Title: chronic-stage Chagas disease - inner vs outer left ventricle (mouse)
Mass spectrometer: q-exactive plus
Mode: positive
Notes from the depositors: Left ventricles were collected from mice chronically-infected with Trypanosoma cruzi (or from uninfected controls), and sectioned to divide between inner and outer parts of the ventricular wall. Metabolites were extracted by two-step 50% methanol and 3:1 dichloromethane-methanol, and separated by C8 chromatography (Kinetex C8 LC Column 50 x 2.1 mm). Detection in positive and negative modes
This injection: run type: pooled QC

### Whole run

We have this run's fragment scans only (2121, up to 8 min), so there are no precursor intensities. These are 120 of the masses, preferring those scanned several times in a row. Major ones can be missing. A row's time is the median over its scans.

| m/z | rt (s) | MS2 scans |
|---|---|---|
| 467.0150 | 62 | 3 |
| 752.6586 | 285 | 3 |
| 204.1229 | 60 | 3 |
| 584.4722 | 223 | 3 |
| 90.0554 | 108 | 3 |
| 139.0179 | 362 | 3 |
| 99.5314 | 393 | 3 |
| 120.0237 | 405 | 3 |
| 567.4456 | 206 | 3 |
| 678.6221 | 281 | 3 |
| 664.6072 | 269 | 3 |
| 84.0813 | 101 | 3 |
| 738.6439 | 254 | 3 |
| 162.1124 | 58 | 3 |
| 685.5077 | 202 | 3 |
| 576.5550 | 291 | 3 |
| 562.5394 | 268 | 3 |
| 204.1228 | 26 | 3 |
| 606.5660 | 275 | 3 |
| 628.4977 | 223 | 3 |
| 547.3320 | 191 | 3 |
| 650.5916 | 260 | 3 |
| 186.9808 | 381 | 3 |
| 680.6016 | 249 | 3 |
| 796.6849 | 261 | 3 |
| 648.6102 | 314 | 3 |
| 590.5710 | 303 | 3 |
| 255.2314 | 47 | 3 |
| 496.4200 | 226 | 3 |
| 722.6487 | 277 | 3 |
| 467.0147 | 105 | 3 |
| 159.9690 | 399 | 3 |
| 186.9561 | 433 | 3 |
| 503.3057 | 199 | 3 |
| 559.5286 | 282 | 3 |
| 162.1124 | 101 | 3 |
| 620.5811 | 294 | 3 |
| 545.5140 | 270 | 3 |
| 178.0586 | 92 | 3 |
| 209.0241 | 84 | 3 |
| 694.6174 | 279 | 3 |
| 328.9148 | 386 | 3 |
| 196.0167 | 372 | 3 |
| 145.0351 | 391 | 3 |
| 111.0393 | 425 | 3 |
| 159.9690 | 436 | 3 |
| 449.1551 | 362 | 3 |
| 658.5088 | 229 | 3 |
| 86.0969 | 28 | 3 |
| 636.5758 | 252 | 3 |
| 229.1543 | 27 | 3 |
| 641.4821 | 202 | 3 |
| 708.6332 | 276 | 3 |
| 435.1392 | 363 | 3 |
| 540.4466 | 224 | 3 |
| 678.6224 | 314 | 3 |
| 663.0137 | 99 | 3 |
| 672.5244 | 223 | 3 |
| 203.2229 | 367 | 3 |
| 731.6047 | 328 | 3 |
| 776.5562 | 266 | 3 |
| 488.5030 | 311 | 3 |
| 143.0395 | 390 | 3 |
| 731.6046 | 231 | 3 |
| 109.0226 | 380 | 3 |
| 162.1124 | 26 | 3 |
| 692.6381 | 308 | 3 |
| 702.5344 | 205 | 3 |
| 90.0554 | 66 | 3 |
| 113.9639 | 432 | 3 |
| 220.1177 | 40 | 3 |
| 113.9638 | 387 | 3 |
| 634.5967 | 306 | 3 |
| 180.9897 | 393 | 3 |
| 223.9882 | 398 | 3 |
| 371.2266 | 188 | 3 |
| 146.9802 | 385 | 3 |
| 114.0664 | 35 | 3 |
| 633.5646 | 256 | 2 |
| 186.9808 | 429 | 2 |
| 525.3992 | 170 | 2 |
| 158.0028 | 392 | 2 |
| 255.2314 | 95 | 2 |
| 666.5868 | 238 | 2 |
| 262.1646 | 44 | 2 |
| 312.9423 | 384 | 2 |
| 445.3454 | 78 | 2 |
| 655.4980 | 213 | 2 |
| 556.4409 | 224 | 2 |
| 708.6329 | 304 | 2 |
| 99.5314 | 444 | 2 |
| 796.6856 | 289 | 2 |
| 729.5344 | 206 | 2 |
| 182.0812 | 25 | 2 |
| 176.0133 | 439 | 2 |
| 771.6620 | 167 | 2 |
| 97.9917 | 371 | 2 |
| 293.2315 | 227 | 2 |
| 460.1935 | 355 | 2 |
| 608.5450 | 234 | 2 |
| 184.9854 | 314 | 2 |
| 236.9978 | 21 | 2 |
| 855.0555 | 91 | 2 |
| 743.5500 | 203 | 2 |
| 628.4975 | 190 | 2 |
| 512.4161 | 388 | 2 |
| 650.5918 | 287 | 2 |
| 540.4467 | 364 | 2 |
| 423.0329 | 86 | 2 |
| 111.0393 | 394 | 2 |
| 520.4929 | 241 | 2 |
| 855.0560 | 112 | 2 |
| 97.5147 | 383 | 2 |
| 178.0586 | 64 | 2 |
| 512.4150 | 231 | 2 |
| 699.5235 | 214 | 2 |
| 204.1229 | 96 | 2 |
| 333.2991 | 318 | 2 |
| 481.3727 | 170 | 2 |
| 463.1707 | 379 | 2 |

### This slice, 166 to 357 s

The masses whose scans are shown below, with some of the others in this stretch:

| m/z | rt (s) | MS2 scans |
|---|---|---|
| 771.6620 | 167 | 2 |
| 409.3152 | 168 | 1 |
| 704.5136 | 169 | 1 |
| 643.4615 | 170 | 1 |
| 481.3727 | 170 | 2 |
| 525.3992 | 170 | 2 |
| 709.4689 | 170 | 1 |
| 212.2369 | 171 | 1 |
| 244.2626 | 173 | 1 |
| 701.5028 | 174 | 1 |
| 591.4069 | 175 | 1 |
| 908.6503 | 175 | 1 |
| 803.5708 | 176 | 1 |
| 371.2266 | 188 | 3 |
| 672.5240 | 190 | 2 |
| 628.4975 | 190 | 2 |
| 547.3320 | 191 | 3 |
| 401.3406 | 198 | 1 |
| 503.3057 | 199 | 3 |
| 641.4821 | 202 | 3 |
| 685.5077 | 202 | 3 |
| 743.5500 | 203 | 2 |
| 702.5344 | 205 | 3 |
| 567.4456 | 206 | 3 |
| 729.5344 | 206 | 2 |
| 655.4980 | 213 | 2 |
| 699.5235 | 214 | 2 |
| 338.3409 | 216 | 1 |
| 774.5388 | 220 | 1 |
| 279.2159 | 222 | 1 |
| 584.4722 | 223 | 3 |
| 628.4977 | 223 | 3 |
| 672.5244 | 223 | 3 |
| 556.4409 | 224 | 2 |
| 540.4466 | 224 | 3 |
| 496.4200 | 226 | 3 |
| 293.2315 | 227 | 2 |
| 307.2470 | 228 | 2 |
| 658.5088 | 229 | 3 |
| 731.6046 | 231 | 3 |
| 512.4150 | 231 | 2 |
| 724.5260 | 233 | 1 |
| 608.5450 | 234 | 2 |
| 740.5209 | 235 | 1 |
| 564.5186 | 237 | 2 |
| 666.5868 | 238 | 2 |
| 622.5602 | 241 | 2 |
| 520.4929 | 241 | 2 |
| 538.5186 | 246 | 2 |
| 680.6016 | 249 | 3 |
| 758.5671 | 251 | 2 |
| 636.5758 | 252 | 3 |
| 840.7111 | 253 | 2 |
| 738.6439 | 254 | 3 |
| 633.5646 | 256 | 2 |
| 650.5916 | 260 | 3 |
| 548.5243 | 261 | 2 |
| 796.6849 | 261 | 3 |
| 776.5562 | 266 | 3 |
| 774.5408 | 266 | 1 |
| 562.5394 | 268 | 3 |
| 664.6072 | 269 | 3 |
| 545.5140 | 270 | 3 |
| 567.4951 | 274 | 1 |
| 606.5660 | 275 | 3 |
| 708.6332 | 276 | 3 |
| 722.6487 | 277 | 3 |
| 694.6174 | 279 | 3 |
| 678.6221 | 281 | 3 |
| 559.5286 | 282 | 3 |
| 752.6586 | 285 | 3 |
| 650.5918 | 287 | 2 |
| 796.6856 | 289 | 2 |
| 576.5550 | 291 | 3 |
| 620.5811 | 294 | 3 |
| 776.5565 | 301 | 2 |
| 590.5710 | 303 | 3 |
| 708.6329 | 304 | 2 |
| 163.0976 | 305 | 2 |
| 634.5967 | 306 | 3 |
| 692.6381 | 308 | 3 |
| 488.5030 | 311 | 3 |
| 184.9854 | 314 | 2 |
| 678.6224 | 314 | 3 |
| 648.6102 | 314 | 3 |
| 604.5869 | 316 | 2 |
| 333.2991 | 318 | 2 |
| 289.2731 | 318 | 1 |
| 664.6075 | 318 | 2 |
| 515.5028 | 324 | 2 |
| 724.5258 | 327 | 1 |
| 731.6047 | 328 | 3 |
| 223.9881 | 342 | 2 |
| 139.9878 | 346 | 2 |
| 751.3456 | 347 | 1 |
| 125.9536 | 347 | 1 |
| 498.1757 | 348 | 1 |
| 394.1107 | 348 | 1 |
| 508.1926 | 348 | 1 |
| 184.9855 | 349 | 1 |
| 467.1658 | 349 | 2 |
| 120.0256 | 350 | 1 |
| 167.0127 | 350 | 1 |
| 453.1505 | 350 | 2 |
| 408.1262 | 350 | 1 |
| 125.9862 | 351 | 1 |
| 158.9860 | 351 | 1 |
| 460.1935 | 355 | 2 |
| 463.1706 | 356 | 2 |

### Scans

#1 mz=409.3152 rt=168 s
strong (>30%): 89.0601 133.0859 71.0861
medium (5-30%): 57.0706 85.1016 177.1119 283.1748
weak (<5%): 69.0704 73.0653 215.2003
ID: Likely formula C21H44O7 ([M+H]+, ion C21H45O7+). Confidence 0.96. Likely class: Organooxygen compounds.
Fragment ions: 57.0706 = C4H9+ | 69.0704 = C5H9+ | 71.0861 = C5H11+ | 73.0653 = C4H9O+ | 85.1016 = C6H13+ | 89.0601 = C4H9O2+ | 215.2003 = C13H27O2+ | 283.1748 = C12H27O7+
Ranked candidates for C21H44O7 [M+H]+: CCCCCCCCCOCCOCCOCCOCCOCCOCCO 0.49 | none of these 0.51

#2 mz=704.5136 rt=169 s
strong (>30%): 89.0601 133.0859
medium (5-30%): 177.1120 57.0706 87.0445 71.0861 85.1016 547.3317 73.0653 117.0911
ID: [M+NH4]+ of C34H70O13; a weak lead is CCCCCCCCCCOCCOCCOCCOCCOCCOCCOCCOCCOCCOCCOCCOCCO or something close to it. Confidence 0.53. Likely class: Organooxygen compounds.
Fragment ions: 57.0706 = C4H9+ | 71.0861 = C5H11+ | 73.0653 = C4H9O+ | 85.1016 = C6H13+ | 87.0445 = C4H7O2+ | 89.0601 = C4H9O2+ | 117.0911 = C6H13O2+ | 547.3317 = C24H51O13+

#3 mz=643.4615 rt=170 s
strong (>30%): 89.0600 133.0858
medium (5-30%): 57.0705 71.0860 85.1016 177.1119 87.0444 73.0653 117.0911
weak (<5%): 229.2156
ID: The ion is C32H67O12+. Confidence 0.98. Likely class: Organooxygen compounds.
Fragment ions: 57.0705 = C4H9+ | 71.0860 = C5H11+ | 73.0653 = C4H9O+ | 85.1016 = C6H13+ | 87.0444 = C4H7O2+ | 89.0600 = C4H9O2+ | 117.0911 = C6H13O2+

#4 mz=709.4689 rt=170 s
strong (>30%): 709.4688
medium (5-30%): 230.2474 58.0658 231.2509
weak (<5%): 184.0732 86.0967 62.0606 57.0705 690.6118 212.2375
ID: Elutes with scan 2, and together they fit one molecule, C34H70O13, as [M+NH4]+ there and [M+Na]+ here. That would make the ion C34H70NaO13+.

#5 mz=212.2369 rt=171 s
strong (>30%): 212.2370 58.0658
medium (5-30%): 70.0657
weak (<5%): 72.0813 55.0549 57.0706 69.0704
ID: The ion is C14H30N+. Confidence 1.00.
Fragment ions: 58.0658 = C3H8N+ | 70.0657 = C4H8N+ | 212.2370 = C14H30N+ (precursor)

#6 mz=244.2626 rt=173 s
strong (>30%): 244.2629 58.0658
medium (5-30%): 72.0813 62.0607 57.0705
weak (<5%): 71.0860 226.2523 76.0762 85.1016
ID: Likely formula C15H33NO ([M+H]+, ion C15H34NO+). Confidence 0.89.
Fragment ions: 57.0705 = C4H9+ | 58.0658 = C3H8N+ | 62.0607 = C2H8NO+ | 71.0860 = C5H11+ | 72.0813 = C4H10N+ | 76.0762 = C3H10NO+ | 85.1016 = C6H13+ | 226.2523 = C15H32N+ | 244.2629 = C15H34NO+ (precursor)

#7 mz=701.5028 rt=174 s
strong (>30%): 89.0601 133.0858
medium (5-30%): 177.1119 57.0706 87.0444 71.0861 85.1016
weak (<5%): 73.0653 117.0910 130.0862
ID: The ion is C35H73O13+. Confidence 0.99. Likely class: Organooxygen compounds.
Fragment ions: 57.0706 = C4H9+ | 71.0861 = C5H11+ | 73.0653 = C4H9O+ | 85.1016 = C6H13+ | 87.0444 = C4H7O2+ | 89.0601 = C4H9O2+

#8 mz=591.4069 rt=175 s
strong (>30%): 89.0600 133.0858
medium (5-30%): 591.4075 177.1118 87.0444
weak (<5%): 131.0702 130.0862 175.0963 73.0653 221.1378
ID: Likely formula C29H60O10 ([M+Na]+, ion C29H60NaO10+). Confidence 0.90. Likely class: Organooxygen compounds. Another ion of the same compound would help confirm this.
Fragment ions: 87.0444 = C4H7O2+ | 89.0600 = C4H9O2+ | 591.4075 = C29H60NaO10+ (precursor)

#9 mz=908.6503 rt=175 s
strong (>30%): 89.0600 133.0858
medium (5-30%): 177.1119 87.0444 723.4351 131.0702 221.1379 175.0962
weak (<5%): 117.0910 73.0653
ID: Likely formula C44H90O17 ([M+NH4]+, ion C44H94NO17+). Confidence 0.93. Likely class: Organooxygen compounds.
Fragment ions: 87.0444 = C4H7O2+ | 89.0600 = C4H9O2+ | 131.0702 = C6H11O3+ | 175.0962 = C8H15O4+ | 221.1379 = C10H21O5+ | 723.4351 = C32H67O17+

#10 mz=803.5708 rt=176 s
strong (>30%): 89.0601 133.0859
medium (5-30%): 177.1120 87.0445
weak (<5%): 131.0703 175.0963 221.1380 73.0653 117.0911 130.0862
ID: The ion is C40H83O15+. Confidence 0.92. Likely class: Organooxygen compounds.
Fragment ions: 87.0445 = C4H7O2+ | 89.0601 = C4H9O2+ | 131.0703 = C6H11O3+

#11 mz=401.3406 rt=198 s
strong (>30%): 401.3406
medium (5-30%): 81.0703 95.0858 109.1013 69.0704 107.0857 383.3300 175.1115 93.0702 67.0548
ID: Likely formula C27H44O2 ([M+H]+, ion C27H45O2+). Confidence 0.93. Likely class: Steroids and steroid derivatives.
Fragment ions: 67.0548 = C5H7+ | 69.0704 = C5H9+ | 81.0703 = C6H9+ | 93.0702 = C7H9+ | 95.0858 = C7H11+ | 107.0857 = C8H11+ | 109.1013 = C8H13+ | 175.1115 = C12H15O+ | 383.3300 = C27H43O+ | 401.3406 = C27H45O2+ (precursor)

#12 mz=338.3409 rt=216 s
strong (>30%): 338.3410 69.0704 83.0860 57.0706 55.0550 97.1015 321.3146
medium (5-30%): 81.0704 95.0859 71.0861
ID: Likely formula C22H43NO ([M+H]+, ion C22H44NO+). Confidence 0.97. Likely class: Fatty Acyls.
Fragment ions: 55.0550 = C4H7+ | 57.0706 = C4H9+ | 69.0704 = C5H9+ | 71.0861 = C5H11+ | 81.0704 = C6H9+ | 83.0860 = C6H11+ | 95.0859 = C7H11+ | 97.1015 = C7H13+ | 321.3146 = C22H41O+ | 338.3410 = C22H44NO+ (precursor)

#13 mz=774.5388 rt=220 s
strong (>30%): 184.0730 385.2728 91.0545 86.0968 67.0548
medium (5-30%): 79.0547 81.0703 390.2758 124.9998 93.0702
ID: The ion is C45H77NO7P+. Confidence 0.94. Likely class: Glycerophospholipids.
Fragment ions: 67.0548 = C5H7+ | 79.0547 = C6H7+ | 81.0703 = C6H9+ | 86.0968 = C5H12N+ | 91.0545 = C7H7+ | 93.0702 = C7H9+ | 124.9998 = C2H6O4P+ | 184.0730 = C5H15NO4P+ | 390.2758 = C20H41NO4P+

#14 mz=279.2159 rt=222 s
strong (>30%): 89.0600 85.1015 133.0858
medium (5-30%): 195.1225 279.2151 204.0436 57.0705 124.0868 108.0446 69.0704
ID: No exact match. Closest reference: Tetraethyleneglycol monobutyl ether, CCCCOCCOCCOCCOCCO ([M+H]+ 251.1853), shifted by +28.0313 (+C2H4). Ion C14H31O5+, neutral C14H30O5. Treat the relationship as a lead only.
Fragment ions: 57.0705 = C4H9+ | 85.1015 = C6H13+ | 89.0600 = C4H9O2+ | 195.1225 = C8H19O5+ | 279.2151 = C14H31O5+ (precursor)

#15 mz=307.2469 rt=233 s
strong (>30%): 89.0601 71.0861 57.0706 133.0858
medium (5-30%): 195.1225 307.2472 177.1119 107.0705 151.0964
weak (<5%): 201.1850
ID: The ion is C16H35O5+. Confidence 1.00. Likely class: Organooxygen compounds.
Fragment ions: 57.0706 = C4H9+ | 71.0861 = C5H11+ | 89.0601 = C4H9O2+ | 107.0705 = C4H11O3+ | 151.0964 = C6H15O4+ | 195.1225 = C8H19O5+ | 201.1850 = C12H25O2+ | 307.2472 = C16H35O5+ (precursor)

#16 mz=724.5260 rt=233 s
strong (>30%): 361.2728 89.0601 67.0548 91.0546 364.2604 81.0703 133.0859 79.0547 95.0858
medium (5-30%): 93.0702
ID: The ion is C41H75NO7P+. Confidence 1.00. Likely class: Glycerophospholipids.
Fragment ions: 67.0548 = C5H7+ | 79.0547 = C6H7+ | 81.0703 = C6H9+ | 91.0546 = C7H7+ | 93.0702 = C7H9+ | 95.0858 = C7H11+ | 361.2728 = C23H37O3+ | 364.2604 = C18H39NO4P+

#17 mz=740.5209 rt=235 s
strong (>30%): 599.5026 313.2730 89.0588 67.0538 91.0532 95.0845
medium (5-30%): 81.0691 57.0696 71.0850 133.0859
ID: The ion is C41H75NO8P+. Confidence 0.98. Likely class: Glycerophospholipids. This scan alone may not settle the call.
Fragment ions: 57.0696 = C4H9+ | 67.0538 = C5H7+ | 71.0850 = C5H11+ | 81.0691 = C6H9+ | 313.2730 = C19H37O3+ | 599.5026 = C39H67O4+

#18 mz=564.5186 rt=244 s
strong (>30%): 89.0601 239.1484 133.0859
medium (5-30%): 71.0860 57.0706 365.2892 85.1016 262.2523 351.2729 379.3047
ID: Likely formula C32H66O6 ([M+NH4]+, ion C32H70NO6+). Confidence 0.97. Likely class: Organooxygen compounds.
Fragment ions: 57.0706 = C4H9+ | 71.0860 = C5H11+ | 85.1016 = C6H13+ | 239.1484 = C10H23O6+ | 262.2523 = C18H32N+ | 365.2892 = C19H41O6+ | 379.3047 = C20H43O6+
Ranked candidates for C32H66O6 [M+NH4]+: 2-[2-[2-[2-(2-docosoxyethoxy)ethoxy]ethoxy]ethoxy]ethanol, CCCCCCCCCCCCCCCCCCCCCCOCCOCCOCCOCCOCCO 0.49 | CCCCCCCCCCCCOCCOCCOCCOCCOCCOCCCCCCCCCC 0.04 | none of these 0.47

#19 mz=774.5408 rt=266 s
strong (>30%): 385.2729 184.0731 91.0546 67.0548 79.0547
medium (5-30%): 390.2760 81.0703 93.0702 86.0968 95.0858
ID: The ion is C45H77NO7P+. Confidence 0.94. Likely class: Glycerophospholipids.
Fragment ions: 67.0548 = C5H7+ | 79.0547 = C6H7+ | 81.0703 = C6H9+ | 86.0968 = C5H12N+ | 91.0546 = C7H7+ | 93.0702 = C7H9+ | 95.0858 = C7H11+ | 184.0731 = C5H15NO4P+ | 390.2760 = C20H41NO4P+

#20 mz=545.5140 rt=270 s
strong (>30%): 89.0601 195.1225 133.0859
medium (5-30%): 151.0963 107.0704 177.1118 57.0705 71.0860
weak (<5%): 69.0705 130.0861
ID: [M+H]+ of C33H68O5; a weak lead is 2-[2-[2-(2-pentacosoxyethoxy)ethoxy]ethoxy]ethanol, CCCCCCCCCCCCCCCCCCCCCCCCCOCCOCCOCCOCCO or something close to it. Confidence 0.53.
Fragment ions: 57.0705 = C4H9+ | 69.0705 = C5H9+ | 71.0860 = C5H11+ | 107.0704 = C4H11O3+ | 151.0963 = C6H15O4+ | 195.1225 = C8H19O5+

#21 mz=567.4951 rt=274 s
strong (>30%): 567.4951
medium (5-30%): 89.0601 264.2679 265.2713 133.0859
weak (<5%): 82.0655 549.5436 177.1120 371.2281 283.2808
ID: Appears at about the same time as scan 20, and the two masses fit one molecule, C33H68O5, as [M+H]+ there and [M+Na]+ here. Without that clue: Fragments with one fitting formula: 89.0601 C4H9O2+, 82.0655 C5H8N+. Commonly read as 89.0601 (polyethylene glycol unit), though other structures fit. No confident formula. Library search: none.

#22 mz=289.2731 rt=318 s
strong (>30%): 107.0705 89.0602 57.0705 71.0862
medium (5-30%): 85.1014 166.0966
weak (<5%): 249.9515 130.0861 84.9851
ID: Likely formula C17H36O3 ([M+H]+, ion C17H37O3+). Confidence 0.97. Likely class: Organooxygen compounds.
Fragment ions: 57.0705 = C4H9+ | 71.0862 = C5H11+ | 85.1014 = C6H13+ | 107.0705 = C4H11O3+
Ranked candidates for C17H36O3 [M+H]+: 2-(2-tridecoxyethoxy)ethanol, CCCCCCCCCCCCCOCCOCCO 0.27 | none of these 0.73

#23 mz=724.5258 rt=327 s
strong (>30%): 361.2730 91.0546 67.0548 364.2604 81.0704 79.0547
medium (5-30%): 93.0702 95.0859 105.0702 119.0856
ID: Lipid PE O-36:5 (C41H74NO7P, [M+H]+); chains and positions are not fixed. Confidence 0.98.
Fragment ions: 67.0548 = C5H7+ | 79.0547 = C6H7+ | 81.0704 = C6H9+ | 91.0546 = C7H7+ | 93.0702 = C7H9+ | 95.0859 = C7H11+ | 105.0702 = C8H9+ | 119.0856 = C9H11+ | 361.2730 = C23H37O3+ | 364.2604 = C18H39NO4P+

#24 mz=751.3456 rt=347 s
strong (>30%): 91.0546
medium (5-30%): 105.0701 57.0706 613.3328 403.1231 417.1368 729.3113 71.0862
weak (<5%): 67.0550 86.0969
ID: Fragments with one fitting formula: 105.0701 C8H9+, 91.0546 C7H7+, 71.0862 C5H11+, 57.0706 C4H9+. Commonly read as 91.0546 (benzyl or tropylium), though other structures fit. Tentative formulas, best first: C37H55N2O12S+, score 0.13. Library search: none.

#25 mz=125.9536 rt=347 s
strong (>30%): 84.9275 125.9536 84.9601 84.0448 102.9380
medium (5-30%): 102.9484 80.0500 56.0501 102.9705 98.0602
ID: Likely inorganic or metal-containing ion. Confidence 0.80.

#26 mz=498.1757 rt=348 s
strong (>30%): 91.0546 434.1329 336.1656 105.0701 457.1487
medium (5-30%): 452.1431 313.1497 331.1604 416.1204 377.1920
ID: Fragments with one fitting formula: 105.0701 C8H9+, 91.0546 C7H7+. Commonly read as 91.0546 (benzyl or tropylium), though other structures fit. No confident formula. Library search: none.

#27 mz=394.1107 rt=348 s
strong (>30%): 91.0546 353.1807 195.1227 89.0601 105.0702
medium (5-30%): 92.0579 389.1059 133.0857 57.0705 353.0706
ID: Fragments with one fitting formula: 105.0702 C8H9+, 91.0546 C7H7+, 89.0601 C4H9O2+, 57.0705 C4H9+. Commonly read as 91.0546 (benzyl or tropylium), 89.0601 (polyethylene glycol unit), though other structures fit. No confident formula. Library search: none.

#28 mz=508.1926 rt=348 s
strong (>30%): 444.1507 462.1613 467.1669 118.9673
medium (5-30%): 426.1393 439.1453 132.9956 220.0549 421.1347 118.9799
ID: Probably not a sample metabolite as such: iron adduct ion, FeC17H39N3O9Na+. Confidence 0.81.

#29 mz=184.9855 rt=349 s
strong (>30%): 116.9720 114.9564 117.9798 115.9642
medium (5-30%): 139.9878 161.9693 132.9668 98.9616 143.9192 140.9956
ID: Likely inorganic or metal-containing ion. Confidence 0.80.

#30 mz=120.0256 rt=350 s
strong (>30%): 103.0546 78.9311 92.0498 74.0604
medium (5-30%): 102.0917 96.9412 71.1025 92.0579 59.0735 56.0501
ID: No confident formula. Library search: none.

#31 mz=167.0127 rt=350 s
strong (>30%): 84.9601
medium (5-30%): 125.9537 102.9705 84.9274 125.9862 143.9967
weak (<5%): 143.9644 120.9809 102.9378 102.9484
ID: Likely inorganic or metal-containing ion. Confidence 0.80.

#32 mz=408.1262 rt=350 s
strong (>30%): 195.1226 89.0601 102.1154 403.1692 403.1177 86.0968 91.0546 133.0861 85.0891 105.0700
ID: Fragments with one fitting formula: 105.0700 C8H9+, 91.0546 C7H7+, 89.0601 C4H9O2+, 86.0968 C5H12N+. Commonly read as 91.0546 (benzyl or tropylium), 89.0601 (polyethylene glycol unit), 86.0968 (leucine or isoleucine immonium), though other structures fit. No confident formula. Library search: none.

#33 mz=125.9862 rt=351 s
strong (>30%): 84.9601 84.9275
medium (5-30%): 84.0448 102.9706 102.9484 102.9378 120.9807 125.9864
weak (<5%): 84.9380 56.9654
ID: Probably not a sample metabolite as such: calcium adduct ion, CaC3H4NO2+. Confidence 0.65.

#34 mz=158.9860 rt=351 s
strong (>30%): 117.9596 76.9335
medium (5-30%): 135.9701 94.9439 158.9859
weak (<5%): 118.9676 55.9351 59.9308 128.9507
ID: Likely inorganic or metal-containing ion. Confidence 0.80.

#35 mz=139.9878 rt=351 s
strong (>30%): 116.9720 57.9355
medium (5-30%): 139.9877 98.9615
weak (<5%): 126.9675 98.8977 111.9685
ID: Likely inorganic or metal-containing ion. Confidence 0.80.

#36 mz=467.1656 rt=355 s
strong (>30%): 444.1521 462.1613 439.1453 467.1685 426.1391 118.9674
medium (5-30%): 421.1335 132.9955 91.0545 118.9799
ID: Fragments with one fitting formula: 91.0545 C7H7+. Commonly read as 91.0545 (benzyl or tropylium), though other structures fit. No confident formula. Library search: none.

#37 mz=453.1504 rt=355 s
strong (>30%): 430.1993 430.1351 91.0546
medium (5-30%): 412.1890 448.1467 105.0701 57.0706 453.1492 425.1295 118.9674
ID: Fragments with one fitting formula: 105.0701 C8H9+, 91.0546 C7H7+, 57.0706 C4H9+. Commonly read as 91.0546 (benzyl or tropylium), though other structures fit. No confident formula. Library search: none.

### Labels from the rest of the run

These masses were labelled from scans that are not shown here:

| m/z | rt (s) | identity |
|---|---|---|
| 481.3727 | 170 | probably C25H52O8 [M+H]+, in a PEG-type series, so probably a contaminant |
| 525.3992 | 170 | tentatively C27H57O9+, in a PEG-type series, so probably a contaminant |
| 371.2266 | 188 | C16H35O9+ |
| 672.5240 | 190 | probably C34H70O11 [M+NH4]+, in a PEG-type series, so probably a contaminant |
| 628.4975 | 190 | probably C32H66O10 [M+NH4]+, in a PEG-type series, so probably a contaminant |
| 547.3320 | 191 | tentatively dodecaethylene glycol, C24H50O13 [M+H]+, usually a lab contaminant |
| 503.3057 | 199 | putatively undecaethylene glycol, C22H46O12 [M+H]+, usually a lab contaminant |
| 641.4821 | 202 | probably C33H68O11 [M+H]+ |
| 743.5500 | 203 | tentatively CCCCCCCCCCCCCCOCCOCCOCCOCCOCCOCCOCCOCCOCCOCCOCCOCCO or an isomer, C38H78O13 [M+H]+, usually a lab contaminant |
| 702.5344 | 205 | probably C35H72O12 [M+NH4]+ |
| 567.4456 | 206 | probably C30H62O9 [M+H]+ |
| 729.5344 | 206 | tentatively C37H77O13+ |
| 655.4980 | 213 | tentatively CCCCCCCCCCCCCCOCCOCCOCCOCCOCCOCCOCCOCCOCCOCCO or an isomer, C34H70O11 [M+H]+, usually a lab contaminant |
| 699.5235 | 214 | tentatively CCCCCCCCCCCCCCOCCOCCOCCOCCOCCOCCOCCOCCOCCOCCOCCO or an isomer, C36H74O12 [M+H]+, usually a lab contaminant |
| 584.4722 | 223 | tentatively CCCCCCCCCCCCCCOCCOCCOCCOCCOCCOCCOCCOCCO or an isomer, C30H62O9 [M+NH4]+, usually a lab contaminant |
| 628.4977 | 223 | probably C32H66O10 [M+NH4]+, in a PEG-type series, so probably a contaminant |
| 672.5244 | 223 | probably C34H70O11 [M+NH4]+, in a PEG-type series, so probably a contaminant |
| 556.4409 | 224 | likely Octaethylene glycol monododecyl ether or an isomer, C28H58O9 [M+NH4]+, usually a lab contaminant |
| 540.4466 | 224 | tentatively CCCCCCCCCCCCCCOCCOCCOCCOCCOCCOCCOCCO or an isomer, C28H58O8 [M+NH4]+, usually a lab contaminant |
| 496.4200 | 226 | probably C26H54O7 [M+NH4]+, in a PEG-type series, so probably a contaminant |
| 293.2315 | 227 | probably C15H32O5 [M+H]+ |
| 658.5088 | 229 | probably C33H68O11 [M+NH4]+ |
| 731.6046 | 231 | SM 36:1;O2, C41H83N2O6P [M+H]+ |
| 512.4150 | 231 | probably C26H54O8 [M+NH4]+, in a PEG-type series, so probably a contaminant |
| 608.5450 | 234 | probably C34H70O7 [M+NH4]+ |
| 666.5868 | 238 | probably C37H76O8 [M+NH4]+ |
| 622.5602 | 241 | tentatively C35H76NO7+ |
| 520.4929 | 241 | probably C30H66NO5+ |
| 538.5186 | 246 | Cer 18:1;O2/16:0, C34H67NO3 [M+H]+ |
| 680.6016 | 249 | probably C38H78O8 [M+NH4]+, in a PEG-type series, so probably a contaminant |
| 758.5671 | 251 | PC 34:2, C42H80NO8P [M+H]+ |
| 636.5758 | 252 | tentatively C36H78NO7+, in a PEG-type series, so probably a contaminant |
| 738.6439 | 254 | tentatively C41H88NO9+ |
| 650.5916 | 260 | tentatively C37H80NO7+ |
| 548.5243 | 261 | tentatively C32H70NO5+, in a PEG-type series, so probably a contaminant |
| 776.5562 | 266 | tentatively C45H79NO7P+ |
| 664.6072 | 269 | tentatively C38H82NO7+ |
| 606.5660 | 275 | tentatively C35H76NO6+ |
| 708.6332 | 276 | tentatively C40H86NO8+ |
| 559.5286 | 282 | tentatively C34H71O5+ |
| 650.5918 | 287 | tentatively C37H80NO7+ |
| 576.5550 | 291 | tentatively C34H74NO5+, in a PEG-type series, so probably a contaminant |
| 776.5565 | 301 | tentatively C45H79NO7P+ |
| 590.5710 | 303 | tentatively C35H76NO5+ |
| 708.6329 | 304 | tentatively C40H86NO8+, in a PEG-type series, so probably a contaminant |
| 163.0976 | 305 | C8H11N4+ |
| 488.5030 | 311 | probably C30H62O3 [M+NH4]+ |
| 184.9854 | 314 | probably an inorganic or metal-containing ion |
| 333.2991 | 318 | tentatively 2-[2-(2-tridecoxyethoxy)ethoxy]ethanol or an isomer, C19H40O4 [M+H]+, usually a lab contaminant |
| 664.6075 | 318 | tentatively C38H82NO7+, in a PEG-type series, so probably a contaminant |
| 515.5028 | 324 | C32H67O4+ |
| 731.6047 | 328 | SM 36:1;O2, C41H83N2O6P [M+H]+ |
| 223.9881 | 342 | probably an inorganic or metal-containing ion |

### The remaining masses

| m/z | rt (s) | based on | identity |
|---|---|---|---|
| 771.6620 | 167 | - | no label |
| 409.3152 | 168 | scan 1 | probably C21H44O7 [M+H]+, in a PEG-type series, so probably a contaminant |
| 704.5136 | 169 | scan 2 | tentatively CCCCCCCCCCOCCOCCOCCOCCOCCOCCOCCOCCOCCOCCOCCOCCO or an isomer, C34H70O13 [M+NH4]+, usually a lab contaminant |
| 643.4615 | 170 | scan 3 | C32H67O12+, in a PEG-type series, so probably a contaminant |
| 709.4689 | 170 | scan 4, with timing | probably [M+Na]+ of the molecule that gives 704.5136 (C34H70O13), usually a lab contaminant |
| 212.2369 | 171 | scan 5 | C14H30N+ |
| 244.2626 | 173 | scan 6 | probably C15H33NO [M+H]+ |
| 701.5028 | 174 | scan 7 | C35H73O13+, in a PEG-type series, so probably a contaminant |
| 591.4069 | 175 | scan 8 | probably C29H60O10 [M+Na]+ |
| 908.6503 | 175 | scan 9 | probably C44H90O17 [M+NH4]+, in a PEG-type series, so probably a contaminant |
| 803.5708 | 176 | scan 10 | C40H83O15+ |
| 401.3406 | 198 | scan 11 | probably C27H44O2 [M+H]+ |
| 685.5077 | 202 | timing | probably [M+H]+ of the molecule that gives 702.5344 (C35H72O12) |
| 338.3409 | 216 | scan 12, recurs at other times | probably C22H43NO [M+H]+ (perhaps background, or a peak's tail) |
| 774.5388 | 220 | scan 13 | C45H77NO7P+ |
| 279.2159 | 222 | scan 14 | probably C14H30O5 [M+H]+ |
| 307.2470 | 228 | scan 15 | C16H35O5+ |
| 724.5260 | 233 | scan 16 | C41H75NO7P+ |
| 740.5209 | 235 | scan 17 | probably C41H75NO8P+ |
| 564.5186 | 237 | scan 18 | probably C32H66O6 [M+NH4]+ |
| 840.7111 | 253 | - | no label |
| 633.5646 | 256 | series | likely a PEG-type polymer or detergent, in a series with steps of C2H4O |
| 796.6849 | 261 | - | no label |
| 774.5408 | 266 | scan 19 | C45H77NO7P+ |
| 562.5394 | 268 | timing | probably [M+NH4]+ of the molecule that gives 545.5140 (C33H68O5), usually a lab contaminant |
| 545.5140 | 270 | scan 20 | tentatively 2-[2-[2-(2-pentacosoxyethoxy)ethoxy]ethoxy]ethanol or an isomer, C33H68O5 [M+H]+, usually a lab contaminant |
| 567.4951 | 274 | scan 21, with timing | probably [M+Na]+ of the molecule that gives 545.5140 (C33H68O5), usually a lab contaminant |
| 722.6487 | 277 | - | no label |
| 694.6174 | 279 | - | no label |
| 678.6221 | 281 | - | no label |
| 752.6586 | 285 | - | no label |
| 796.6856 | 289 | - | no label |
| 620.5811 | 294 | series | likely a PEG-type polymer or detergent, in a series with steps of C2H4O |
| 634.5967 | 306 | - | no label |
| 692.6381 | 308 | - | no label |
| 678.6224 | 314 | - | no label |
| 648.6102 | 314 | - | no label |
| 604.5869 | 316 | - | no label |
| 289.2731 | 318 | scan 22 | probably C17H36O3 [M+H]+ |
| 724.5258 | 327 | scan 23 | PE O-36:5, C41H74NO7P [M+H]+ |
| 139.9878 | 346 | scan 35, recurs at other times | probably an inorganic or metal-containing ion (perhaps background, or a peak's tail) |
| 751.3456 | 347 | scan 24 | no label |
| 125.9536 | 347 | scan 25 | probably an inorganic or metal-containing ion |
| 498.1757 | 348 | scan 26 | no label |
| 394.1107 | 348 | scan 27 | no label |
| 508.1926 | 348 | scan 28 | probably an iron adduct ion |
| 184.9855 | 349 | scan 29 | probably an inorganic or metal-containing ion |
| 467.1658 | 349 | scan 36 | no label |
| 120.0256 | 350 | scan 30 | no label |
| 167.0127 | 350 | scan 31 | probably an inorganic or metal-containing ion |
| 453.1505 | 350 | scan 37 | no label |
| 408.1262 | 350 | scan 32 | no label |
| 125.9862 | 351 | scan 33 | probably a calcium adduct ion |
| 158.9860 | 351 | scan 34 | probably an inorganic or metal-containing ion |
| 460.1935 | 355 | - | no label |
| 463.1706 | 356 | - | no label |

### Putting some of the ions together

- At 169 s, 2 masses probably come from one molecule, tentatively CCCCCCCCCCOCCOCCOCCOCCOCCOCCOCCOCCOCCOCCOCCOCCO or an isomer (C34H70O13), usually a lab contaminant: 704.5136 [M+NH4]+ and 709.4689 [M+Na]+.
- At 205 s, 2 masses probably come from one molecule, C35H72O12: 702.5344 [M+NH4]+ and 685.5077 [M+H]+.
- At 270 s, 3 masses probably come from one molecule, tentatively 2-[2-[2-(2-pentacosoxyethoxy)ethoxy]ethoxy]ethanol or an isomer (C33H68O5), usually a lab contaminant: 545.5140 [M+H]+, 567.4951 [M+Na]+ and 562.5394 [M+NH4]+.